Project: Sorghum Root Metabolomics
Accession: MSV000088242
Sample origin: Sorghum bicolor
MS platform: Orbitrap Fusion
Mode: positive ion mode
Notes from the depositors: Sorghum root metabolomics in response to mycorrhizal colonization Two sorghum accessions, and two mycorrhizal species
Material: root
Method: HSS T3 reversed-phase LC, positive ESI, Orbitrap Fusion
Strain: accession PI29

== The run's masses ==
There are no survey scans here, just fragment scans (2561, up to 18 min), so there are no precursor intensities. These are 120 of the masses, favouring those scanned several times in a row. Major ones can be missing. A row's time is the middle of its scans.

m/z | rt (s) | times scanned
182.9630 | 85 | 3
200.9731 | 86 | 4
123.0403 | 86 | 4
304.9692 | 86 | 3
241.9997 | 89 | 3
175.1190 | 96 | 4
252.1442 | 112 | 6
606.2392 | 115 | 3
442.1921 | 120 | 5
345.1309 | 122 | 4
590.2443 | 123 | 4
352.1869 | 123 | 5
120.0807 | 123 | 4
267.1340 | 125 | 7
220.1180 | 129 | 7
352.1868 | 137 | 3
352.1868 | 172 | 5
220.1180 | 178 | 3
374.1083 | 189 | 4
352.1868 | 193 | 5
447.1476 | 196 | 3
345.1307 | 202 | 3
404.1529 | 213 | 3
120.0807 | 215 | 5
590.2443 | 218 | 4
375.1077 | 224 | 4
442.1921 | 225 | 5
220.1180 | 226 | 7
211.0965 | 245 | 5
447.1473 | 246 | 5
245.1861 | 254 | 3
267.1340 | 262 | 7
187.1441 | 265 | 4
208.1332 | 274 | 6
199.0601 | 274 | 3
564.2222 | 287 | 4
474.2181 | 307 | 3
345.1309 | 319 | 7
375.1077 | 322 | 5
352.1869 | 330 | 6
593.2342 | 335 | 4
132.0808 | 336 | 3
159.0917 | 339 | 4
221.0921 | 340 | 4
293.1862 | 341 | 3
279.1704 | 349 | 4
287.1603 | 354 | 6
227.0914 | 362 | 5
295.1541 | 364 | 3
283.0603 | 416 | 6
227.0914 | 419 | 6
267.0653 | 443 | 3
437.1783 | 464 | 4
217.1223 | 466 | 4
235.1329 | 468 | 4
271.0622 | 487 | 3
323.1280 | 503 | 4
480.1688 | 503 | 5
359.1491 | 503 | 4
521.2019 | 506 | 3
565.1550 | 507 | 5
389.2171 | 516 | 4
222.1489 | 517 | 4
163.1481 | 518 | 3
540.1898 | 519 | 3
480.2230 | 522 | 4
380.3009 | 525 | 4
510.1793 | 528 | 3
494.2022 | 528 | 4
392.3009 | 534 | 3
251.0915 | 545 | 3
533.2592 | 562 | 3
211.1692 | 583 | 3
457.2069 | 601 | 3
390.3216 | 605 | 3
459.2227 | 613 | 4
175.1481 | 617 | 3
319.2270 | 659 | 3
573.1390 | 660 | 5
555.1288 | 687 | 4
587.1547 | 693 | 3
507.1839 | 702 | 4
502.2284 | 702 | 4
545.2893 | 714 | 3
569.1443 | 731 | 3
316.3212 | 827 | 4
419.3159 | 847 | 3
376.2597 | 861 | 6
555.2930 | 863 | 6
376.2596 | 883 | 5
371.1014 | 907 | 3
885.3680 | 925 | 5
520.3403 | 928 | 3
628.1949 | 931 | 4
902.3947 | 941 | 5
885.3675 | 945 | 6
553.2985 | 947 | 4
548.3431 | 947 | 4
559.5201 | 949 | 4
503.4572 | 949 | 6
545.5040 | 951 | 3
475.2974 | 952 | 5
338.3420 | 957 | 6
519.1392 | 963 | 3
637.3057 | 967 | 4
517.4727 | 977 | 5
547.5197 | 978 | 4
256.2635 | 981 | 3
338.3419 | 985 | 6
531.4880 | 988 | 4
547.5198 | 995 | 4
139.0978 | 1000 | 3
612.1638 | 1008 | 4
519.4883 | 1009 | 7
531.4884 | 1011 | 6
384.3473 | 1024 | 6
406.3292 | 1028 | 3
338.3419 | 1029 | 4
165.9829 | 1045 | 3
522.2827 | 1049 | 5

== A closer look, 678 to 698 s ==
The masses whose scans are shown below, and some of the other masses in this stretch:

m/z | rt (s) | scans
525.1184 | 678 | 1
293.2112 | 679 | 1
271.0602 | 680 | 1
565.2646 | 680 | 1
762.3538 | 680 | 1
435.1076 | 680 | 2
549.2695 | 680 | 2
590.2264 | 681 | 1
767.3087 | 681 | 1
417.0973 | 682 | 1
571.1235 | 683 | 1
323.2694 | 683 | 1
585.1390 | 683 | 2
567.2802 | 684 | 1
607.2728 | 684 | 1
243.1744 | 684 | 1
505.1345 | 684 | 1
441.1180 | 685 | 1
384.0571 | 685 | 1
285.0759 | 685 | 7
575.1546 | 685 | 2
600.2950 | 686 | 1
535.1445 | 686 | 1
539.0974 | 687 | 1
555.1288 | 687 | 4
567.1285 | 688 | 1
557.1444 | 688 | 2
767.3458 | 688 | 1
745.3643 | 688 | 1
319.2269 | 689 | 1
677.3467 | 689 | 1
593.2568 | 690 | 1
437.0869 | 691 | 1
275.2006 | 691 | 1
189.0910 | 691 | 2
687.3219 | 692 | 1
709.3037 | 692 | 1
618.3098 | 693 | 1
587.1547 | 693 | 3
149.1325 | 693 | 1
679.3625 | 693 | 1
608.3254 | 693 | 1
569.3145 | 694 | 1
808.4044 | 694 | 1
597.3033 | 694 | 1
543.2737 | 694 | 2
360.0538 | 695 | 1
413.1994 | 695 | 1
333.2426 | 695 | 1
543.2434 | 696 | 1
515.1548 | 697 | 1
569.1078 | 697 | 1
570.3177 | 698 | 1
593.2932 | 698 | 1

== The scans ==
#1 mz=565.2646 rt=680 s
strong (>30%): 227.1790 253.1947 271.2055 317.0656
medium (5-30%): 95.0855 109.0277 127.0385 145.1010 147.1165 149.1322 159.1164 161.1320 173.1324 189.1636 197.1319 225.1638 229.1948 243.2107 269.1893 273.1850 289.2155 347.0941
Ion formula C29H41O11+; adduct and structure open.
Peaks: 95.0855 C7H11+ | 109.0277 C6H5O2+ | 127.0385 C6H7O3+ | 145.1010 C11H13+ | 147.1165 C11H15+ | 149.1322 C11H17+ | 159.1164 C12H15+ | 161.1320 C12H17+ | 173.1324 C13H17+ | 189.1636 C14H21+ | 197.1319 C15H17+ | 225.1638 C17H21+ | 227.1790 C17H23+ | 229.1948 C17H25+ | 243.2107 C18H27+ | 253.1947 C19H25+ | 269.1893 C19H25O+ | 271.2055 C19H27O+ | 289.2155 C19H29O2+

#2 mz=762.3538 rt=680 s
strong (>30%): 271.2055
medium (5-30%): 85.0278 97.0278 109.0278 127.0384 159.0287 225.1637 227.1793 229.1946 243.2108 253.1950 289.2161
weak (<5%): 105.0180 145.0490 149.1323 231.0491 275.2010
C35H56NO17+; most likely C35H52O17 as [M+NH4]+. No structure assigned.
Peaks: 85.0278 C4H5O2+ | 97.0278 C5H5O2+ | 105.0180 C3H5O4+ | 109.0278 C6H5O2+ | 127.0384 C6H7O3+ | 145.0490 C6H9O4+ | 149.1323 C11H17+ | 159.0287 C6H7O5+ | 225.1637 C17H21+ | 227.1793 C17H23+ | 229.1946 C17H25+ | 231.0491 C9H11O7+ | 243.2108 C18H27+ | 253.1950 C19H25+ | 271.2055 C19H27O+ | 289.2161 C19H29O2+

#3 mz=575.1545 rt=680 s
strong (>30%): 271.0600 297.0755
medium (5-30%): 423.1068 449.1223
C31H27O11+; most likely C31H26O11 as [M+H]+. No structure assigned.
Peaks: 271.0600 C15H11O5+ | 297.0755 C17H13O5+ | 423.1068 C23H19O8+ | 449.1223 C25H21O8+

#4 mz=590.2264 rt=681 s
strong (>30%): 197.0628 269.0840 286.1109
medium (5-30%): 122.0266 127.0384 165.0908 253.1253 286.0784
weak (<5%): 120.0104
Low-mass fragments fit 165.0908 C10H13O2+, 127.0384 C6H7O3+.

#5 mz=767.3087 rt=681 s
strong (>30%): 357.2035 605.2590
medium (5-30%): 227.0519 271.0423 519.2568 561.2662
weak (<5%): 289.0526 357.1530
Comes out with scan 2, and together they fit one molecule, C35H52O17, as [M+NH4]+ there and [M+Na]+ here. So this ion is probably C35H52NaO17+.
Peaks: 227.0519 C8H12NaO6+ | 271.0423 C9H12NaO8+ | 289.0526 C9H14NaO9+ | 357.1530 C17H25O8+ | 357.2035 C20H30NaO4+ | 519.2568 C28H39O9+

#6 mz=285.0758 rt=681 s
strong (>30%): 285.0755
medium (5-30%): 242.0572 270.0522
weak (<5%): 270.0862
[M+H]+ of C16H12O5; a weak lead is Acacetin, COc1ccc(-c2cc(=O)c3c(O)cc(O)cc3o2)cc1 or something close to it.
Chance of each structure for C16H12O5 [M+H]+: Acacetin, COc1ccc(-c2cc(=O)c3c(O)cc(O)cc3o2)cc1 0.10 | Genkwanin, COc1cc(O)c2c(=O)cc(-c3ccc(O)cc3)oc2c1 0.08 | other 0.82
Peaks: 242.0572 C14H10O4+• | 270.0522 C15H10O5+• | 285.0755 C16H13O5+ precursor

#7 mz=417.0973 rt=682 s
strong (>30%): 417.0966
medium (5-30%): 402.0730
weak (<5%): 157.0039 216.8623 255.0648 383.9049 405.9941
Formula candidates: C19H22NaO7S+ 0.18.

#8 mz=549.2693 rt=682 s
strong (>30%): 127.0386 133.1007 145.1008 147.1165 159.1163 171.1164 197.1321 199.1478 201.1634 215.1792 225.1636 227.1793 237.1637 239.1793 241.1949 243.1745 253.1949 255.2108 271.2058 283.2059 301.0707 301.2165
Ion formula C29H41O10+; adduct and structure open.
Peaks: 127.0386 C6H7O3+ | 133.1007 C10H13+ | 145.1008 C11H13+ | 147.1165 C11H15+ | 159.1163 C12H15+ | 171.1164 C13H15+ | 197.1321 C15H17+ | 199.1478 C15H19+ | 201.1634 C15H21+ | 215.1792 C16H23+ | 225.1636 C17H21+ | 227.1793 C17H23+ | 237.1637 C18H21+ | 239.1793 C18H23+ | 241.1949 C18H25+ | 243.1745 C17H23O+ | 253.1949 C19H25+ | 255.2108 C19H27+

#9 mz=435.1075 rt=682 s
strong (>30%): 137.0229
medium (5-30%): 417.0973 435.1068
Tentative composition C24H19O8+.
Peaks: 137.0229 C7H5O3+ | 435.1068 C24H19O8+ precursor

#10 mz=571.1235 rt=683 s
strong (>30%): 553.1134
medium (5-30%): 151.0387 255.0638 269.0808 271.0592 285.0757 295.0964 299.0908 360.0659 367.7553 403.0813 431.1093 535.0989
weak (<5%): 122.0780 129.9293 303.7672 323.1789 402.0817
C31H23O11+; most likely C31H22O11 as [M+H]+. No structure assigned.

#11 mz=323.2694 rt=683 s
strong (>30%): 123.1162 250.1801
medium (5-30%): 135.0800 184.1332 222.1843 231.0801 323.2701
C19H35N2O2+; most likely C19H34N2O2 as [M+H]+. No structure assigned.
Chance of each structure for C19H34N2O2 [M+H]+: CCC(C)Cc1c(C)c(O)n(C2CC(C)(C)NC(C)(C)C2)c1O 0.26 | CCCCCCC1CC(=O)N(C2CC(C)(C)NC(C)(C)C2)C1=O (in silico) 0.13 | CCC(C)C1C(=O)N(C2CC(C)(C)NC(C)(C)C2)C(=O)C1(C)C 0.04 | other 0.57
Peaks: 123.1162 C9H15+ | 135.0800 C9H11O+ | 184.1332 C10H18NO2+ | 222.1843 C14H24NO+ | 250.1801 C15H24NO2+ (C4H11N lost) | 323.2701 C19H35N2O2+ precursor

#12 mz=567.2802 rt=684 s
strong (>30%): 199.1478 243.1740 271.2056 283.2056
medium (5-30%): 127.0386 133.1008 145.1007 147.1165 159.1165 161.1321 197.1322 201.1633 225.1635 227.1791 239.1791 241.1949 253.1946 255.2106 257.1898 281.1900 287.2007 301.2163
Ion formula C29H43O11+; adduct and structure open.
Peaks: 127.0386 C6H7O3+ | 133.1008 C10H13+ | 145.1007 C11H13+ | 147.1165 C11H15+ | 159.1165 C12H15+ | 161.1321 C12H17+ | 197.1322 C15H17+ | 199.1478 C15H19+ | 201.1633 C15H21+ | 225.1635 C17H21+ | 227.1791 C17H23+ | 239.1791 C18H23+ | 241.1949 C18H25+ | 243.1740 C17H23O+ | 253.1946 C19H25+ | 255.2106 C19H27+ | 257.1898 C18H25O+ | 271.2056 C19H27O+ | 281.1900 C20H25O+ | 283.2056 C20H27O+

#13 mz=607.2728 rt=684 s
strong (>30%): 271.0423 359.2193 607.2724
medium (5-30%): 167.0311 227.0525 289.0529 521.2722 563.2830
C29H44NaO12+; most likely C29H44O12 as [M+Na]+. No structure assigned. Likely class: Prenol lipids.
Peaks: 167.0311 C6H8NaO4+ | 227.0525 C8H12NaO6+ | 271.0423 C9H12NaO8+ | 289.0529 C9H14NaO9+ | 521.2722 C28H41O9+ (CH3NaO3 lost) | 607.2724 C29H44NaO12+ precursor

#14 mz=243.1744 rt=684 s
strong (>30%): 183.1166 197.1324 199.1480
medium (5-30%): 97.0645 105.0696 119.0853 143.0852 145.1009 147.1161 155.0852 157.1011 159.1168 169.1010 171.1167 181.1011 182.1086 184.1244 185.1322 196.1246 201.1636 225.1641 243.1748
Ion formula C17H23O+; adduct and structure open.
Peaks: 97.0645 C6H9O+ | 105.0696 C8H9+ | 119.0853 C9H11+ | 143.0852 C11H11+ | 145.1009 C11H13+ (C6H10O lost) | 147.1161 C11H15+ (C6H8O lost) | 155.0852 C12H11+ (C5H12O lost) | 157.1011 C12H13+ (C5H10O lost) | 159.1168 C12H15+ (C5H8O lost) | 169.1010 C13H13+ (C4H10O lost) | 171.1167 C13H15+ (C4H8O lost) | 181.1011 C14H13+ | 183.1166 C14H15+ (C3H8O lost) | 185.1322 C14H17+ (C3H6O lost) | 197.1324 C15H17+ (C2H6O lost) | 199.1480 C15H19+ (C2H4O lost) | 201.1636 C15H21+ (C2H2O lost) | 243.1748 C17H23O+ precursor

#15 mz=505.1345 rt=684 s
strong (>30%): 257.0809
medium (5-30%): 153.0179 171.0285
Ion formula C24H25O12+; adduct and structure open.
Peaks: 153.0179 C7H5O4+ | 171.0285 C7H7O5+ | 257.0809 C15H13O4+

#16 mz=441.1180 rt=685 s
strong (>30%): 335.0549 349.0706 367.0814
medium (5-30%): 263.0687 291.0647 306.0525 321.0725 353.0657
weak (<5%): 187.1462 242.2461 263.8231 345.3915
C23H21O9+; most likely C23H20O9 as [M+H]+. No structure assigned.

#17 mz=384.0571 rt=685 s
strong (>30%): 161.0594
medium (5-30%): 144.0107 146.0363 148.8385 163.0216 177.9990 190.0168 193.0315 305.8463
Tentative composition C16H18NO6S2+.
Peaks: 144.0107 C5H6NO2S+ | 146.0363 C9H6O2+• | 161.0594 C10H9O2+ | 163.0216 C9H7OS+ | 177.9990 C5H8NO2S2+ | 190.0168 C6H8NO4S+ | 193.0315 C10H9O2S+

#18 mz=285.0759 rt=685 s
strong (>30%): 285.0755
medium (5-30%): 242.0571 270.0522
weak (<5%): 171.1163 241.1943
[M+H]+ of C16H12O5; a weak lead is Acacetin, COc1ccc(-c2cc(=O)c3c(O)cc(O)cc3o2)cc1 or something close to it.
Chance of each structure for C16H12O5 [M+H]+: Acacetin, COc1ccc(-c2cc(=O)c3c(O)cc(O)cc3o2)cc1 0.10 | Genkwanin, COc1cc(O)c2c(=O)cc(-c3ccc(O)cc3)oc2c1 0.08 | other 0.82
Peaks: 242.0571 C14H10O4+• | 270.0522 C15H10O5+• | 285.0755 C16H13O5+ precursor

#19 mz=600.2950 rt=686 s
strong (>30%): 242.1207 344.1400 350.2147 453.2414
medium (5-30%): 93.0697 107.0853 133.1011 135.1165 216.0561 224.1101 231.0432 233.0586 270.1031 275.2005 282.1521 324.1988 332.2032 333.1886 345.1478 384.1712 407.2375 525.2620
Low-mass fragments fit 135.1165 C10H15+, 133.1011 C10H13+, 107.0853 C8H11+, 93.0697 C7H9+.

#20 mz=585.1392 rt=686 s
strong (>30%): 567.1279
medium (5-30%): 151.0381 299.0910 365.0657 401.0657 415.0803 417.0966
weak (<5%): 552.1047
C32H25O11+; most likely C32H24O11 as [M+H]+. No structure assigned.
Peaks: 151.0381 C8H7O3+ | 299.0910 C17H15O5+ | 415.0803 C24H15O7+ | 417.0966 C24H17O7+ | 567.1279 C32H23O10+ (H2O lost)

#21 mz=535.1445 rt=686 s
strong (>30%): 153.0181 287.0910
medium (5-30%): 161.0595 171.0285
Ion formula C25H27O13+; adduct and structure open. Likely class: Flavonoids.
Peaks: 153.0181 C7H5O4+ | 161.0595 C10H9O2+ | 171.0285 C7H7O5+ | 287.0910 C16H15O5+

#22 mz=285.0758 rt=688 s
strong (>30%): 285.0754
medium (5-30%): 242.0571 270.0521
[M+H]+ of C16H12O5; a weak lead is Acacetin, COc1ccc(-c2cc(=O)c3c(O)cc(O)cc3o2)cc1 or something close to it.
Chance of each structure for C16H12O5 [M+H]+: Acacetin, COc1ccc(-c2cc(=O)c3c(O)cc(O)cc3o2)cc1 0.10 | Genkwanin, COc1cc(O)c2c(=O)cc(-c3ccc(O)cc3)oc2c1 0.08 | other 0.82
Peaks: 242.0571 C14H10O4+• | 270.0521 C15H10O5+• | 285.0754 C16H13O5+ precursor

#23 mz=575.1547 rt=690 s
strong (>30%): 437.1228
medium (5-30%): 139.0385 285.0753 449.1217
Tentative composition C31H27O11+.
Peaks: 139.0385 C7H7O3+ | 285.0753 C16H13O5+ | 437.1228 C24H21O8+ | 449.1217 C25H21O8+

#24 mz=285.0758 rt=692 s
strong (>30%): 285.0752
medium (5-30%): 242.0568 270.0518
[M+H]+ of C16H12O5; a weak lead is Acacetin, COc1ccc(-c2cc(=O)c3c(O)cc(O)cc3o2)cc1 or something close to it.
Chance of each structure for C16H12O5 [M+H]+: Acacetin, COc1ccc(-c2cc(=O)c3c(O)cc(O)cc3o2)cc1 0.11 | Genkwanin, COc1cc(O)c2c(=O)cc(-c3ccc(O)cc3)oc2c1 0.08 | other 0.81
Peaks: 242.0568 C14H10O4+• | 270.0518 C15H10O5+• | 285.0752 C16H13O5+ precursor

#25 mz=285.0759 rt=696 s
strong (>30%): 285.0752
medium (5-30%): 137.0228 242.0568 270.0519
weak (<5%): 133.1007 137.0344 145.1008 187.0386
Ion formula C16H13O5+; adduct and structure open.
Peaks: 137.0228 C7H5O3+ | 187.0386 C11H7O3+ (C5H6O2 lost) | 242.0568 C14H10O4+• | 270.0519 C15H10O5+• | 285.0752 C16H13O5+ precursor

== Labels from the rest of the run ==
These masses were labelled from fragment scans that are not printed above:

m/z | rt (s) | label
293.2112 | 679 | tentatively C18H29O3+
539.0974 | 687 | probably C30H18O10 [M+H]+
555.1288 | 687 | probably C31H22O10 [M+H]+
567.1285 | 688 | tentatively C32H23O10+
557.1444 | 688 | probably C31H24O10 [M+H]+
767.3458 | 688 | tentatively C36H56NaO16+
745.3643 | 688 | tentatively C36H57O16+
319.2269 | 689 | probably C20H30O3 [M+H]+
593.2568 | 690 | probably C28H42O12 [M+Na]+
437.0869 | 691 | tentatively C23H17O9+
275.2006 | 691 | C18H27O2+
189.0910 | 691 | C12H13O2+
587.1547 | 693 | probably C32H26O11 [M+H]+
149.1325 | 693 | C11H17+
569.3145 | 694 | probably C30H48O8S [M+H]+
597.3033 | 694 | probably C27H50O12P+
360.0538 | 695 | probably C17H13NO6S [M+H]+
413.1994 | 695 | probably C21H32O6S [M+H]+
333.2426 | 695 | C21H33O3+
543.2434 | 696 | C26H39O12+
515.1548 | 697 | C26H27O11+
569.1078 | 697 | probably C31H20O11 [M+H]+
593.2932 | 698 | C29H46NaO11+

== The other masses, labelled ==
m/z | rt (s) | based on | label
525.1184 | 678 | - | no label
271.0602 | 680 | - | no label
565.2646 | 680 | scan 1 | C29H41O11+
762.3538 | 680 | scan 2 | probably C35H52O17 [M+NH4]+
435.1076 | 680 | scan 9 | tentatively C24H19O8+
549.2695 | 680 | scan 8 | C29H41O10+
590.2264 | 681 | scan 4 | no label
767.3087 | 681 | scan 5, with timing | probably [M+Na]+ of the molecule that gives 762.3538 (C35H52O17)
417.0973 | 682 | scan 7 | no label
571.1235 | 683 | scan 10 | probably C31H22O11 [M+H]+
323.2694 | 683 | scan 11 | probably C19H34N2O2 [M+H]+
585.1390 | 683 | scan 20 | probably C32H24O11 [M+H]+
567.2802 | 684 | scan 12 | C29H43O11+
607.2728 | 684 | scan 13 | probably C29H44O12 [M+Na]+
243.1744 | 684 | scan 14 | C17H23O+
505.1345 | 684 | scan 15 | C24H25O12+
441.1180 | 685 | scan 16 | probably C23H20O9 [M+H]+
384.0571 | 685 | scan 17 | tentatively C16H18NO6S2+
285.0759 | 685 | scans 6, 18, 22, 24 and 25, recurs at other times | tentatively Acacetin or an isomer, C16H12O5 [M+H]+ (perhaps background, or a peak's tail)
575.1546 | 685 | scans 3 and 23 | probably C31H26O11 [M+H]+
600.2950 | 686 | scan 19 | no label
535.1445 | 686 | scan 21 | C25H27O13+
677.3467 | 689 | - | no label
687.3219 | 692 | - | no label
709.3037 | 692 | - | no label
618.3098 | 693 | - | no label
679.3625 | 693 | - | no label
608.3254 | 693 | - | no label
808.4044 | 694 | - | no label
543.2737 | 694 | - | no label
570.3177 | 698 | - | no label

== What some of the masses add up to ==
- At 680 s, 2 masses probably come from one molecule, C35H52O17: 762.3538 [M+NH4]+ and 767.3087 [M+Na]+.